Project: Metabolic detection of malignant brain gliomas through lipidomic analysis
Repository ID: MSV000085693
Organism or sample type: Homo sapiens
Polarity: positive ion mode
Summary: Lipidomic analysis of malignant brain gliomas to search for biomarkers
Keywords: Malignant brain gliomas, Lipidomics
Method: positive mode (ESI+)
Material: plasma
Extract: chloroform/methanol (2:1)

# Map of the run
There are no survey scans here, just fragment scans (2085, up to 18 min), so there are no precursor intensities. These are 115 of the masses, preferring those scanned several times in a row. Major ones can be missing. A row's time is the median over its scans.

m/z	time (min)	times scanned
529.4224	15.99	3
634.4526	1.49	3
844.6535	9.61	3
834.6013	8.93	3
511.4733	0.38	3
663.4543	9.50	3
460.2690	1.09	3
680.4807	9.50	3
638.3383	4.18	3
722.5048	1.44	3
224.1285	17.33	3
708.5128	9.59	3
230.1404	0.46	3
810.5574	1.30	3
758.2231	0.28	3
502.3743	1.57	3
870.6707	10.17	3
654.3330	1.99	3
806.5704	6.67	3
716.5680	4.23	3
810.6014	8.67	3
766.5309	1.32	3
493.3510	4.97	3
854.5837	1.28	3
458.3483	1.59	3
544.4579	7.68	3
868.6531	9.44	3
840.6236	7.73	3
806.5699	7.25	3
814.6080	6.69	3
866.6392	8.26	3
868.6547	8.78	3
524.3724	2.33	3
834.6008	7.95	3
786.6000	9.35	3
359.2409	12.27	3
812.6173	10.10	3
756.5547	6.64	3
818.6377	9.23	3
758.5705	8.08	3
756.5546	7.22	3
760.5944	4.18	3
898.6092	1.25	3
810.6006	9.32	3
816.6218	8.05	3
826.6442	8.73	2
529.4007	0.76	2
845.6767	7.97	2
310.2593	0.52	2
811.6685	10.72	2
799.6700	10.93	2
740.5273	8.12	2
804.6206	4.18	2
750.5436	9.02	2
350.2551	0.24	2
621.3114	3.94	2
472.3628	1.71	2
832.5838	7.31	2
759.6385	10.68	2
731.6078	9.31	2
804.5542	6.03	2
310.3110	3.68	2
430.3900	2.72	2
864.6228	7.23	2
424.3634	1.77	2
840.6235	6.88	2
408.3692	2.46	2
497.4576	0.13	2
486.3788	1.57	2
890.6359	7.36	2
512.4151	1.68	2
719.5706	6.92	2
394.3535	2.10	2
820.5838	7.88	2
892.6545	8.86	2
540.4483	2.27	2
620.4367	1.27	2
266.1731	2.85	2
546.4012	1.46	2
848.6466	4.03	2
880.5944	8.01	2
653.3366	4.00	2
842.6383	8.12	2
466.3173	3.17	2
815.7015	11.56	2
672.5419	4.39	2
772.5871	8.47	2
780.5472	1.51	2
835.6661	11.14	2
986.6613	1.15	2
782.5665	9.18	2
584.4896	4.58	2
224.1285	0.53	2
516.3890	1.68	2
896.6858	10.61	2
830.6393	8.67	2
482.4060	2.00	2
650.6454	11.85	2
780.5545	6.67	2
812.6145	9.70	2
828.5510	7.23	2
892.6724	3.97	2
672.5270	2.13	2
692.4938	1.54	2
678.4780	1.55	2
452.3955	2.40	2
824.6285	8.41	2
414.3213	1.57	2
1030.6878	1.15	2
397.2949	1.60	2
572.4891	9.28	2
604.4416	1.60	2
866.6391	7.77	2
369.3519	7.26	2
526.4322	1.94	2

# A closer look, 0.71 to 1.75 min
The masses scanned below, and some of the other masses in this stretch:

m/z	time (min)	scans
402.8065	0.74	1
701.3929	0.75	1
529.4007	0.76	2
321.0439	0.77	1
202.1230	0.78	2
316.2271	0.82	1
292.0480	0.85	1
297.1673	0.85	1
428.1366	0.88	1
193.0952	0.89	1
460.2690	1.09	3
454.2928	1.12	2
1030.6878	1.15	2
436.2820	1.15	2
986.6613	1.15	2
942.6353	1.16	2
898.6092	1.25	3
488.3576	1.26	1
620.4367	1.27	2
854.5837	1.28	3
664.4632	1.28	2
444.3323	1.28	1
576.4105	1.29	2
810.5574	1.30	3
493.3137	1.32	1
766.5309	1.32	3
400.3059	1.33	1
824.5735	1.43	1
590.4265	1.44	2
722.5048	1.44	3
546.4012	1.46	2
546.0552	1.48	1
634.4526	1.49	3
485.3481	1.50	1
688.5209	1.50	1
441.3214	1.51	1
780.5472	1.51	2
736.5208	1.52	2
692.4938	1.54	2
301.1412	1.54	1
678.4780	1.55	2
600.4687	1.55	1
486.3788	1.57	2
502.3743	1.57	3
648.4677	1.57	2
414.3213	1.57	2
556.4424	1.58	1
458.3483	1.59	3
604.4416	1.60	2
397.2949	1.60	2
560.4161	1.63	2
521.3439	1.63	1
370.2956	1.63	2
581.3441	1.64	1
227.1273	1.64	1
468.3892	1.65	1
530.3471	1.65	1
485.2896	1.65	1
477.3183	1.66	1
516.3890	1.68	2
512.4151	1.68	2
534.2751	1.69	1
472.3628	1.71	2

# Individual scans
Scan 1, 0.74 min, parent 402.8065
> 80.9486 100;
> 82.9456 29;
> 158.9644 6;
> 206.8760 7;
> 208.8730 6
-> Reads as inorganic or metal-containing ion.

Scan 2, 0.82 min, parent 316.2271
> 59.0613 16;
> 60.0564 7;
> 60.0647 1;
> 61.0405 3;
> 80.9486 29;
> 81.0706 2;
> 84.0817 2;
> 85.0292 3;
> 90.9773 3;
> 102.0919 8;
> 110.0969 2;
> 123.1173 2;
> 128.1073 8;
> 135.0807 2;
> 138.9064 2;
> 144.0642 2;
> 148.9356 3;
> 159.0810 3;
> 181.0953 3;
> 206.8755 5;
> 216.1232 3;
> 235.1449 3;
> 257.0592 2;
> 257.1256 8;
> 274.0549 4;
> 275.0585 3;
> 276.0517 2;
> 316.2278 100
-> Fragments with one fitting formula: 128.1073 C7H14NO+, 123.1173 C9H15+, 110.0969 C7H12N+, 102.0919 C5H12NO+, 85.0292 C4H5O2+, 84.0817 C5H10N+, 81.0706 C6H9+, 59.0613 C2H7N2+. No confident formula. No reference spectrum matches.

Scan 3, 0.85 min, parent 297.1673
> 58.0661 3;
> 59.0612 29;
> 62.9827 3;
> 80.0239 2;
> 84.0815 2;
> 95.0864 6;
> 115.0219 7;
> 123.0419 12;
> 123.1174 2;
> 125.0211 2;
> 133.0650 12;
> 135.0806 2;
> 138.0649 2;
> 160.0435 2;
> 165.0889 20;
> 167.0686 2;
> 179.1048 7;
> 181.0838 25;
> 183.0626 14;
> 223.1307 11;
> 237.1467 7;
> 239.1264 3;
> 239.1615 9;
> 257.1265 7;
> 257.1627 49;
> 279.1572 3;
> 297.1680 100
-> Precursor loses C2H4O2 to 237.1467. Ranked ion formulas (unconfirmed): C12H21N6O3+ 0.76. The first would be C12H20N6O3 as [M+H]+. Assuming C12H21N6O3+: assigned ions: 279.1572 C12H19N6O2+, 257.1627 C11H21N4O3+, 239.1264 C9H15N6O2+, 237.1467 C10H17N6O+, 223.1307 C9H15N6O+, 181.0838 C6H9N6O+, 179.1048 C7H11N6+, 165.0889 C6H9N6+, 95.0864 C7H11+, 84.0815 C5H10N+, 80.0239 C3H2N3+, 59.0612 C2H7N2+, 58.0661 C3H8N+. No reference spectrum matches.

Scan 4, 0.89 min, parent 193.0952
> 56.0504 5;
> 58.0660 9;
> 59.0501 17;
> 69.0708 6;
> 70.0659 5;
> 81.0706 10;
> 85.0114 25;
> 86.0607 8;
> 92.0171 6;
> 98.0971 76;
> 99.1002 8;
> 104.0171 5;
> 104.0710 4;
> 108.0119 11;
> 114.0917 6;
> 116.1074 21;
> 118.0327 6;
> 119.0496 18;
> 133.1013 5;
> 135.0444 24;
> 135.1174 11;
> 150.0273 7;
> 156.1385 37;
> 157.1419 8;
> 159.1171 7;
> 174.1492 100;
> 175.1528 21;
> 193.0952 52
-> Fragments with one fitting formula: 116.1074 C6H14NO+, 114.0917 C6H12NO+, 98.0971 C6H12N+, 86.0607 C4H8NO+, 81.0706 C6H9+, 69.0708 C5H9+, 59.0501 C3H7O+, 58.0660 C3H8N+. No confident formula. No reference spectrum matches.

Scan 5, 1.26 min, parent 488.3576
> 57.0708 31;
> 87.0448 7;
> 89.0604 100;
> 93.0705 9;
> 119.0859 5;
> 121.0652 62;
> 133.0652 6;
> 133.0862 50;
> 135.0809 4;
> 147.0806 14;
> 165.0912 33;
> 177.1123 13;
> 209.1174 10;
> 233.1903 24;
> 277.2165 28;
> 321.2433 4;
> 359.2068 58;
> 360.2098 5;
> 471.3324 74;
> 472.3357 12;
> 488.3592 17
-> Likely CC(C)(C)CC(C)(C)c1ccc(OCCOCCOCCOCCOCCOCCO)cc1 (C26H46O7, [M+NH4]+). Class: Benzene and substituted derivatives.
Peak formulas, by exact mass: 488.3592 = precursor; 471.3324 = C26H47O7+ (NH3 lost); 233.1903 = C16H25O+ (piece *CCOc1ccc(C(C)(C)CC(C)(C)C)cc1); 209.1174 = C12H17O3+; 165.0912 = C10H13O2+; 147.0806 = C10H11O+; 135.0809 = C9H11O+; 133.0652 = C9H9O+; 121.0652 = C8H9O+; 119.0859 = C9H11+; 93.0705 = C7H9+; 87.0448 = C4H7O2+; 57.0708 = C4H9+ (piece *C(C)(C)C)
Possible structures for C26H46O7 [M+NH4]+ (probability): 0.78 CC(C)(C)CC(C)(C)c1ccc(OCCOCCOCCOCCOCCOCCO)cc1; 0.22 not listed

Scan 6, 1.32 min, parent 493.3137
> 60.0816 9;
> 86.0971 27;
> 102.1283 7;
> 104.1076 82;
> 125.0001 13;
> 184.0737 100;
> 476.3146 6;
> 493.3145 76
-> Elutes with scan 5, and the two masses fit one molecule, C26H46O7, as [M+NH4]+ there and [M+Na]+ here. Without that clue: Fragments with one fitting formula: 104.1076 C5H14NO+, 102.1283 C6H16N+, 86.0971 C5H12N+, 60.0816 C3H10N+. Often a marker: 104.1076 (choline); isomers are possible. No confident formula. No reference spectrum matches.

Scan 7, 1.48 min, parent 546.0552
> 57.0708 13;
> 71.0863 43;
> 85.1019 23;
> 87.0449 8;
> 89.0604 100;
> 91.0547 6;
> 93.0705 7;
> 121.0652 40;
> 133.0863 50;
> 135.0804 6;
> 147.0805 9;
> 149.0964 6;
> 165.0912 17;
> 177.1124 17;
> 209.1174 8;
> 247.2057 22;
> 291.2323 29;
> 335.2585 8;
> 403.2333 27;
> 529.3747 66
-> Fragments with one fitting formula: 133.0863 C6H13O3+, 121.0652 C8H9O+, 93.0705 C7H9+, 91.0547 C7H7+, 89.0604 C4H9O2+, 87.0449 C4H7O2+, 85.1019 C6H13+, 71.0863 C5H11+, 57.0708 C4H9+. Often a marker: 133.0863 (polyethylene glycol unit), 89.0604 (polyethylene glycol unit); isomers are possible. No confident formula. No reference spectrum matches.

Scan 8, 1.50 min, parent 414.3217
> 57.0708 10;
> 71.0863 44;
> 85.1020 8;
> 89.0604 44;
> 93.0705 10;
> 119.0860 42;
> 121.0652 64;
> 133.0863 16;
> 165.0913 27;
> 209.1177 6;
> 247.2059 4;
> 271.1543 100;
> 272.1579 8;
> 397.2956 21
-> Ion formula C23H44NO5+; adduct and structure open.
Peak formulas, by exact mass: 397.2956 = C23H41O5+ (NH3 lost); 209.1177 = C12H17O3+; 165.0913 = C10H13O2+; 121.0652 = C8H9O+; 119.0860 = C9H11+; 93.0705 = C7H9+; 85.1020 = C6H13+; 71.0863 = C5H11+; 57.0708 = C4H9+

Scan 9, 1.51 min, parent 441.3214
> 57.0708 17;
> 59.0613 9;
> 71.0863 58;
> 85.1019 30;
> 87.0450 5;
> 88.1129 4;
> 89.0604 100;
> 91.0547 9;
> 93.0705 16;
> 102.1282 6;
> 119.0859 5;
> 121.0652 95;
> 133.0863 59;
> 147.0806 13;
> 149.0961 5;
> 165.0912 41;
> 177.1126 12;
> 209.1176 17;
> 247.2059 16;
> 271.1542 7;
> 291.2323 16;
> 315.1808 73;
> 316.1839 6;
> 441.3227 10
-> Likely formula C25H44O6 ([M+H]+, ion C25H45O6+). Class: Benzene and substituted derivatives.
Peak formulas, by exact mass: 441.3227 = precursor; 315.1808 = C16H27O6+ (C9H18 lost); 291.2323 = C19H31O2+ (C6H14O4 lost); 209.1176 = C12H17O3+; 165.0912 = C10H13O2+; 149.0961 = C10H13O+; 147.0806 = C10H11O+; 121.0652 = C8H9O+; 119.0859 = C9H11+; 93.0705 = C7H9+; 91.0547 = C7H7+; 87.0450 = C4H7O2+; 85.1019 = C6H13+; 71.0863 = C5H11+; 57.0708 = C4H9+
Possible structures for C25H44O6 [M+H]+ (probability): 0.23 CCCCCCC(C)(C)c1ccc(OCCOCCOCCOCCOCCO)cc1; 0.22 CCCCCCCCCc1ccc(OCCOCCOCCOCCOCCO)cc1; 0.55 not listed

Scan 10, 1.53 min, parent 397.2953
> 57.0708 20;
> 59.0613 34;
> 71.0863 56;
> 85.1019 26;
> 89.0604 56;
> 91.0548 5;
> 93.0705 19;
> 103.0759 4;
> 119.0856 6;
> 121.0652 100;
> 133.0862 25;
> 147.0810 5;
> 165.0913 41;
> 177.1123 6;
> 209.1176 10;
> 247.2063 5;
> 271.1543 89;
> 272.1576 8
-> Likely formula C23H40O5 ([M+H]+, ion C23H41O5+). Class: Phenol ethers.
Peak formulas, by exact mass: 247.2063 = C17H27O+ (C6H14O4 lost); 209.1176 = C12H17O3+ (C11H24O2 lost); 165.0913 = C10H13O2+; 147.0810 = C10H11O+; 121.0652 = C8H9O+; 119.0856 = C9H11+; 103.0759 = C5H11O2+; 93.0705 = C7H9+; 91.0548 = C7H7+; 85.1019 = C6H13+; 71.0863 = C5H11+; 57.0708 = C4H9+
Possible structures for C23H40O5 [M+H]+ (probability): 0.08 CCCCCCC(C)(C)c1ccc(OCCOCCOCCOCCO)cc1; 0.07 nonoxynol 4, CCCCCCCCCc1ccc(OCCOCCOCCOCCO)cc1; 0.85 not listed

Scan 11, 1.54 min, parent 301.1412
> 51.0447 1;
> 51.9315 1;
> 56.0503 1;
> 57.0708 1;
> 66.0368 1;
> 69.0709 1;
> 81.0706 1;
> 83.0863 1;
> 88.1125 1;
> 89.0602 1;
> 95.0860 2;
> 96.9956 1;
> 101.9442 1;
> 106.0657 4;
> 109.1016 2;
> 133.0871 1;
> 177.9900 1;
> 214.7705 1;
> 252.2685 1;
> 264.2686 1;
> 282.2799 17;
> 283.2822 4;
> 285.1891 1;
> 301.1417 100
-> Tentative composition C16H22NaO4+. This scan alone may not settle the call.

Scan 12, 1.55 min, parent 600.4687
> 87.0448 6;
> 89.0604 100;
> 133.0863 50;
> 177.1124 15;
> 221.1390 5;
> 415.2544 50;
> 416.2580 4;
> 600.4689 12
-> [M+NH4]+ of C30H62O10; probably Polidocanol, CCCCCCCCCCCCOCCOCCOCCOCCOCCOCCOCCOCCOCCO or a near isomer. Class: Organooxygen compounds.
Peak formulas, by exact mass: 600.4689 = precursor; 415.2544 = C18H39O10+ (C12H27N lost); 221.1390 = C10H21O5+; 177.1124 = C8H17O4+; 133.0863 = C6H13O3+; 89.0604 = C4H9O2+; 87.0448 = C4H7O2+

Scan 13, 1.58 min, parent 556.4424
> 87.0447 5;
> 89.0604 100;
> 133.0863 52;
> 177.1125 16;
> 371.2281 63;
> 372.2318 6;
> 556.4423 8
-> [M+NH4]+ of C28H58O9; probably Octaethylene glycol monododecyl ether, CCCCCCCCCCCCOCCOCCOCCOCCOCCOCCOCCOCCO or a near isomer. Class: Organooxygen compounds.
Peak formulas, by exact mass: 556.4423 = precursor; 371.2281 = C16H35O9+ (C12H27N lost); 177.1125 = C8H17O4+; 133.0863 = C6H13O3+; 89.0604 = C4H9O2+; 87.0447 = C4H7O2+

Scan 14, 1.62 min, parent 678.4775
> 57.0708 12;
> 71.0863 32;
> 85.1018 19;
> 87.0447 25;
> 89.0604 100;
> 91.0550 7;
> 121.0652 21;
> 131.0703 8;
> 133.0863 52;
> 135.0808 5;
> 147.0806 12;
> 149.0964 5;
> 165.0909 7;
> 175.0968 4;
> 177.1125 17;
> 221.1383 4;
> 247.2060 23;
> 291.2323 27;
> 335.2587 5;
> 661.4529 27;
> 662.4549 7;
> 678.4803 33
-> Likely formula C35H64O11 ([M+NH4]+, ion C35H68NO11+). Class: Phenol ethers.
Peak formulas, by exact mass: 678.4803 = precursor; 335.2587 = C21H35O3+; 291.2323 = C19H31O2+; 247.2060 = C17H27O+; 177.1125 = C8H17O4+; 175.0968 = C8H15O4+; 165.0909 = C10H13O2+; 149.0964 = C10H13O+; 147.0806 = C10H11O+; 135.0808 = C9H11O+; 133.0863 = C6H13O3+; 131.0703 = C6H11O3+; 121.0652 = C8H9O+; 91.0550 = C7H7+; 89.0604 = C4H9O2+; 87.0447 = C4H7O2+; 85.1018 = C6H13+; 71.0863 = C5H11+; 57.0708 = C4H9+
Possible structures for C35H64O11 [M+NH4]+ (probability): 0.29 CCCCCCCCCc1ccc(OCCOCCOCCOCCOCCOCCOCCOCCOCCOCCO)cc1; 0.14 CCCCCCC(C)(C)c1ccc(OCCOCCOCCOCCOCCOCCOCCOCCOCCOCCO)cc1; 0.06 CC(C)C(C)CC(C)(C)c1ccc(OCCOCCOCCOCCOCCOCCOCCOCCOCCOCCO)cc1; 0.03 CC(C)CCCCCCc1ccc(OCCOCCOCCOCCOCCOCCOCCOCCOCCOCCO)cc1; 0.48 not listed

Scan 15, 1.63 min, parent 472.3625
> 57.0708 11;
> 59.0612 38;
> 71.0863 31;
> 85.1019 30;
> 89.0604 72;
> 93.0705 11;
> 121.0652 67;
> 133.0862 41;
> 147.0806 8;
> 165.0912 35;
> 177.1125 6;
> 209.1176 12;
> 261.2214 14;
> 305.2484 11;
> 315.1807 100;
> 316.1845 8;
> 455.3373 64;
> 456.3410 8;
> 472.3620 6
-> Likely formula C26H46O6 ([M+NH4]+, ion C26H50NO6+).
Peak formulas, by exact mass: 472.3620 = precursor; 455.3373 = C26H47O6+ (NH3 lost); 315.1807 = C16H27O6+ (C10H23N lost); 209.1176 = C12H17O3+; 165.0912 = C10H13O2+; 147.0806 = C10H11O+; 121.0652 = C8H9O+; 93.0705 = C7H9+; 85.1019 = C6H13+; 71.0863 = C5H11+; 57.0708 = C4H9+

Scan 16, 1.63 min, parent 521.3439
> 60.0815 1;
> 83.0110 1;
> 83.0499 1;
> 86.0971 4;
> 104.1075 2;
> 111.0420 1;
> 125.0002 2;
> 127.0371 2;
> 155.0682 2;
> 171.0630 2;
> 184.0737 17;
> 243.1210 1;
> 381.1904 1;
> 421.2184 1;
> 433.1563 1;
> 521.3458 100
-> A weak lead: LPC 18:2, C26H50NO7P, [M+H]+. The selected precursor is its M+1 isotope peak.

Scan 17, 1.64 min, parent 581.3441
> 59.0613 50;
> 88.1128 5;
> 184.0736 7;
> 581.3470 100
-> Tentative composition C30H54KO8+. This ion alone may not settle the call.

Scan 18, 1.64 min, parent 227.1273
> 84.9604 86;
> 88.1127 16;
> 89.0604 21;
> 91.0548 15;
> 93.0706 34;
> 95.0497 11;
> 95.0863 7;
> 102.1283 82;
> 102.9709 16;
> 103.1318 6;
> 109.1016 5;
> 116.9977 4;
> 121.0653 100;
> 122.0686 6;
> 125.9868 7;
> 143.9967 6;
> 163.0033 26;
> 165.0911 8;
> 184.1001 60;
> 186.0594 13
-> Tentatively 2-[2-(2-phenoxyethoxy)ethoxy]ethanol, OCCOCCOCCOc1ccccc1 (C12H18O4, [M+H]+). Much of the strong signal is not assigned to this ion.

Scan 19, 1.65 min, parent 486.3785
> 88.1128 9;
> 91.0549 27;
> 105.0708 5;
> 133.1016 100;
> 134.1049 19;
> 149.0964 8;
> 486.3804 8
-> Tentative composition C27H52NO6+. This scan alone may not settle the call.
Peak formulas, by exact mass: 486.3804 = precursor; 149.0964 = C10H13O+; 133.1016 = C10H13+; 105.0708 = C8H9+; 91.0549 = C7H7+

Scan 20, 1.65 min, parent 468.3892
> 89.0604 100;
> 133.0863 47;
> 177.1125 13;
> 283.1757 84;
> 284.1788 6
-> Likely formula C24H50O7 ([M+NH4]+, ion C24H54NO7+). Class: Organooxygen compounds.
Peak formulas, by exact mass: 283.1757 = C12H27O7+ (C12H27N lost)
Possible structures for C24H50O7 [M+NH4]+ (probability): 0.38 Hexaethylene glycol monododecyl ether, CCCCCCCCCCCCOCCOCCOCCOCCOCCOCCO; 0.05 CCCCCCCCCCC(C)OCCOCCOCCOCCOCCOCCO (in silico); 0.57 not listed

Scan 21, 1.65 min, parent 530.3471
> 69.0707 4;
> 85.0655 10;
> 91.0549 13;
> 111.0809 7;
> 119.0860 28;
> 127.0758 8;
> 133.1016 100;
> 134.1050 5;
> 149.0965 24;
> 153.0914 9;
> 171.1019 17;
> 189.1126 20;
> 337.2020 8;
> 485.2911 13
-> Likely formula C31H44O6 ([M+NH4]+, ion C31H48NO6+). Class: Benzene and substituted derivatives. This scan alone may not settle the call.
Peak formulas, by exact mass: 485.2911 = C29H41O6+ (C2H7N lost); 337.2020 = C19H29O5+ (C12H19NO lost); 189.1126 = C9H17O4+; 171.1019 = C9H15O3+; 153.0914 = C9H13O2+; 149.0965 = C10H13O+; 133.1016 = C10H13+; 127.0758 = C7H11O2+; 119.0860 = C9H11+; 111.0809 = C7H11O+; 91.0549 = C7H7+; 85.0655 = C5H9O+; 69.0707 = C5H9+

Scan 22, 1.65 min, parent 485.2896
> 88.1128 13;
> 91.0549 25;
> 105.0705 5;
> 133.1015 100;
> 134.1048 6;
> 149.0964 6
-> Likely CCCc1ccc(C2OC(C(O)CO)C3OC(c4ccc(CCC)cc4)OC(CCC)C3O2)cc1 (C29H40O6, [M+H]+). Class: Benzene and substituted derivatives.
Peak formulas, by exact mass: 149.0964 = C10H13O+; 133.1015 = C10H13+; 105.0705 = C8H9+; 91.0549 = C7H7+ benzyl/tropylium
Possible structures for C29H40O6 [M+H]+ (probability): 0.74 CCCc1ccc(C2OC(C(O)CO)C3OC(c4ccc(CCC)cc4)OC(CCC)C3O2)cc1; 0.26 not listed

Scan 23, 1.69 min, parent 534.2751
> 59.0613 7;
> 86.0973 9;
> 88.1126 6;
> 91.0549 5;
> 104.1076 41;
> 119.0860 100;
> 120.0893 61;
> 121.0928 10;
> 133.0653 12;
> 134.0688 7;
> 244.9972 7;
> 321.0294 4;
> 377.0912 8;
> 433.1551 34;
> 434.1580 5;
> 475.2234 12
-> Fragments with one fitting formula: 119.0860 C9H11+, 104.1076 C5H14NO+, 88.1126 C5H14N+, 86.0973 C5H12N+. Often a marker: 104.1076 (choline); isomers are possible. No confident formula. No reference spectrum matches.

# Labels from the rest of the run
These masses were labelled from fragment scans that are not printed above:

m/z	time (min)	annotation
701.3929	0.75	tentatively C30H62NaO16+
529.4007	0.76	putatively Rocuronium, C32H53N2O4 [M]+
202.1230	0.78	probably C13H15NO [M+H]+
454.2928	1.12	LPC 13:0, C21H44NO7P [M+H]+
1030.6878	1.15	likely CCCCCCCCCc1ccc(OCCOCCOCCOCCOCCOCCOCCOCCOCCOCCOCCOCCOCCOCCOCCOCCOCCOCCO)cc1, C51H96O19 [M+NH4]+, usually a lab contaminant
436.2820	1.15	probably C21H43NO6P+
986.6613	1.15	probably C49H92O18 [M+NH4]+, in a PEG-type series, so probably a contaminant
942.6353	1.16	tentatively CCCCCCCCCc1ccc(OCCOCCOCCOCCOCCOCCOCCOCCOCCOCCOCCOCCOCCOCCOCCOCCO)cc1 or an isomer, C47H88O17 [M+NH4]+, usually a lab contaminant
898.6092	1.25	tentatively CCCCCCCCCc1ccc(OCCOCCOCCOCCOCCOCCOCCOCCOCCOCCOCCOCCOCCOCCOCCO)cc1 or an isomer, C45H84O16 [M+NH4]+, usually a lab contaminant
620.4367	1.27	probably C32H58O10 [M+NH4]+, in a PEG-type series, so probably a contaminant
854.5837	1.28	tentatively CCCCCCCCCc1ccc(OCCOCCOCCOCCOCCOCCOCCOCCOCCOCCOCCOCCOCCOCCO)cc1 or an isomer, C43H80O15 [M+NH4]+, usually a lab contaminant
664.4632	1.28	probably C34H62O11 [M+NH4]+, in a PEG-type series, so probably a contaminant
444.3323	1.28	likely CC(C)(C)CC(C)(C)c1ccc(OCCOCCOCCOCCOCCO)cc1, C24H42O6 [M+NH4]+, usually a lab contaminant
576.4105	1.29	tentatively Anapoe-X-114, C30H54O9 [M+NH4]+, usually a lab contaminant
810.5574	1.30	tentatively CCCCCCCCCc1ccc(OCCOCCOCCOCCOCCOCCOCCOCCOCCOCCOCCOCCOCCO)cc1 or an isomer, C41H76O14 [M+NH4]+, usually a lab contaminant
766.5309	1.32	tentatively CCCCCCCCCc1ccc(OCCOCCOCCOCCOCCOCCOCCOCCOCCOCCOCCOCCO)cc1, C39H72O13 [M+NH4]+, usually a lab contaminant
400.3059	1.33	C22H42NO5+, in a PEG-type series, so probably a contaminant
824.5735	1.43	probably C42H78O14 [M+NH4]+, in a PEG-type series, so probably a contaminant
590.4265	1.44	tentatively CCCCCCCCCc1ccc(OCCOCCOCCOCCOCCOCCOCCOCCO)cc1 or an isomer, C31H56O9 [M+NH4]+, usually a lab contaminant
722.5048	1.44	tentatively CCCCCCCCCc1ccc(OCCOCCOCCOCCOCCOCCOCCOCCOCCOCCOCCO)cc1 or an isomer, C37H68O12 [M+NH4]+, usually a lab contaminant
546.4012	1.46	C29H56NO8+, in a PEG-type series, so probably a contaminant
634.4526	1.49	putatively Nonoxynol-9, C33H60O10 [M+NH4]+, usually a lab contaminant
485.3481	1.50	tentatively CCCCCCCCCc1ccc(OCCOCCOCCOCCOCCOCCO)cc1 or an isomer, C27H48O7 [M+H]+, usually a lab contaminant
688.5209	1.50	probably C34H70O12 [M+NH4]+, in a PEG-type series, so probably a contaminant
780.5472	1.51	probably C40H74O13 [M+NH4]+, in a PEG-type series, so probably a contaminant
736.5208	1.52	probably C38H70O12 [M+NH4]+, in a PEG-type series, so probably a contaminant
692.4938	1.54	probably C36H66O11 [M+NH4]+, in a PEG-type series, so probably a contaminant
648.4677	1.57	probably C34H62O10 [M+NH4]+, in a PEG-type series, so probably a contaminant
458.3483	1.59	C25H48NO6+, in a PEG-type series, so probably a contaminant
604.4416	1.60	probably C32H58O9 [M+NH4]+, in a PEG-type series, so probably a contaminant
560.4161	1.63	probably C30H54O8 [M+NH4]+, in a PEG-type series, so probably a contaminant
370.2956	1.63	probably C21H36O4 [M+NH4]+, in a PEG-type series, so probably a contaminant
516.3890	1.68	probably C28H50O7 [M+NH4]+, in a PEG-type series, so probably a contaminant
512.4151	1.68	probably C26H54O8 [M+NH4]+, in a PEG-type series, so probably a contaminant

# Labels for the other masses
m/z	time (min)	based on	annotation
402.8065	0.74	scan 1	probably an inorganic or metal-containing ion
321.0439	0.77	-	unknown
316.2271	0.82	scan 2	unknown
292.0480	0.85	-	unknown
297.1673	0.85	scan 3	unknown
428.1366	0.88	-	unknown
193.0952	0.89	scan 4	unknown
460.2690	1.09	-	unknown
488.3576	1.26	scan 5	likely CC(C)(C)CC(C)(C)c1ccc(OCCOCCOCCOCCOCCOCCO)cc1, C26H46O7 [M+NH4]+, usually a lab contaminant
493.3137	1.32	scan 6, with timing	probably [M+Na]+ of the molecule that gives 488.3576 (C26H46O7), usually a lab contaminant
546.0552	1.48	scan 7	unknown
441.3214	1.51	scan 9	probably C25H44O6 [M+H]+
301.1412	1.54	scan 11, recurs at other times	tentatively C16H22NaO4+ (perhaps background, or a peak's tail)
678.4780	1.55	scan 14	probably C35H64O11 [M+NH4]+, in a PEG-type series, so probably a contaminant
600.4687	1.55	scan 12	likely Polidocanol or an isomer, C30H62O10 [M+NH4]+, usually a lab contaminant
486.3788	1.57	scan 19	tentatively C27H52NO6+, in a PEG-type series, so probably a contaminant
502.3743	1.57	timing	probably [M+NH4]+ of the molecule that gives 485.3481 (tentatively CCCCCCCCCc1ccc(OCCOCCOCCOCCOCCOCCO)cc1 or an isomer), usually a lab contaminant
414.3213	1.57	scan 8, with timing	probably [M+NH4]+ of the molecule that gives 397.2949 (C23H40O5)
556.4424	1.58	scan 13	likely Octaethylene glycol monododecyl ether or an isomer, C28H58O9 [M+NH4]+, usually a lab contaminant
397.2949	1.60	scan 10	probably C23H40O5 [M+H]+
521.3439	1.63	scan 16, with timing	probably [M+Na]+ of the molecule that gives 516.3890 (C28H50O7), in a PEG-type series, so probably a contaminant
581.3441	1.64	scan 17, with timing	probably [M+K]+ of the molecule that gives 560.4161 (C30H54O8), in a PEG-type series, so probably a contaminant
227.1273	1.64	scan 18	tentatively 2-[2-(2-phenoxyethoxy)ethoxy]ethanol, C12H18O4 [M+H]+ (the spectrum may be mixed), usually a lab contaminant
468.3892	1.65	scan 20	probably C24H50O7 [M+NH4]+, in a PEG-type series, so probably a contaminant
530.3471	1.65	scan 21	probably C31H44O6 [M+NH4]+
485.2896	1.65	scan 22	likely CCCc1ccc(C2OC(C(O)CO)C3OC(c4ccc(CCC)cc4)OC(CCC)C3O2)cc1, C29H40O6 [M+H]+
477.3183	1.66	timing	probably [M+Na]+ of the molecule that gives 472.3628 (C26H46O6), in a PEG-type series, so probably a contaminant
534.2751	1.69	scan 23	unknown
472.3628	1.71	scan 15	probably C26H46O6 [M+NH4]+, in a PEG-type series, so probably a contaminant

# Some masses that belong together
- At 1.26 min, 2 masses probably come from one molecule, likely CC(C)(C)CC(C)(C)c1ccc(OCCOCCOCCOCCOCCOCCO)cc1 (C26H46O7), usually a lab contaminant: 488.3576 [M+NH4]+ and 493.3137 [M+Na]+.
- At 1.50 min, 2 masses probably come from one molecule, tentatively CCCCCCCCCc1ccc(OCCOCCOCCOCCOCCOCCO)cc1 or an isomer (C27H48O7), usually a lab contaminant: 485.3481 [M+H]+ and 502.3743 [M+NH4]+.
- At 1.60 min, 2 masses probably come from one molecule, C23H40O5: 397.2949 [M+H]+ and 414.3213 [M+NH4]+.
- At 1.63 min, 2 masses probably come from one molecule, C30H54O8, in a PEG-type series, so probably a contaminant: 560.4161 [M+NH4]+ and 581.3441 [M+K]+.
- At 1.68 min, 2 masses probably come from one molecule, C28H50O7, in a PEG-type series, so probably a contaminant: 516.3890 [M+NH4]+ and 521.3439 [M+Na]+.
- At 1.71 min, 2 masses probably come from one molecule, C26H46O6, in a PEG-type series, so probably a contaminant: 472.3628 [M+NH4]+ and 477.3183 [M+Na]+.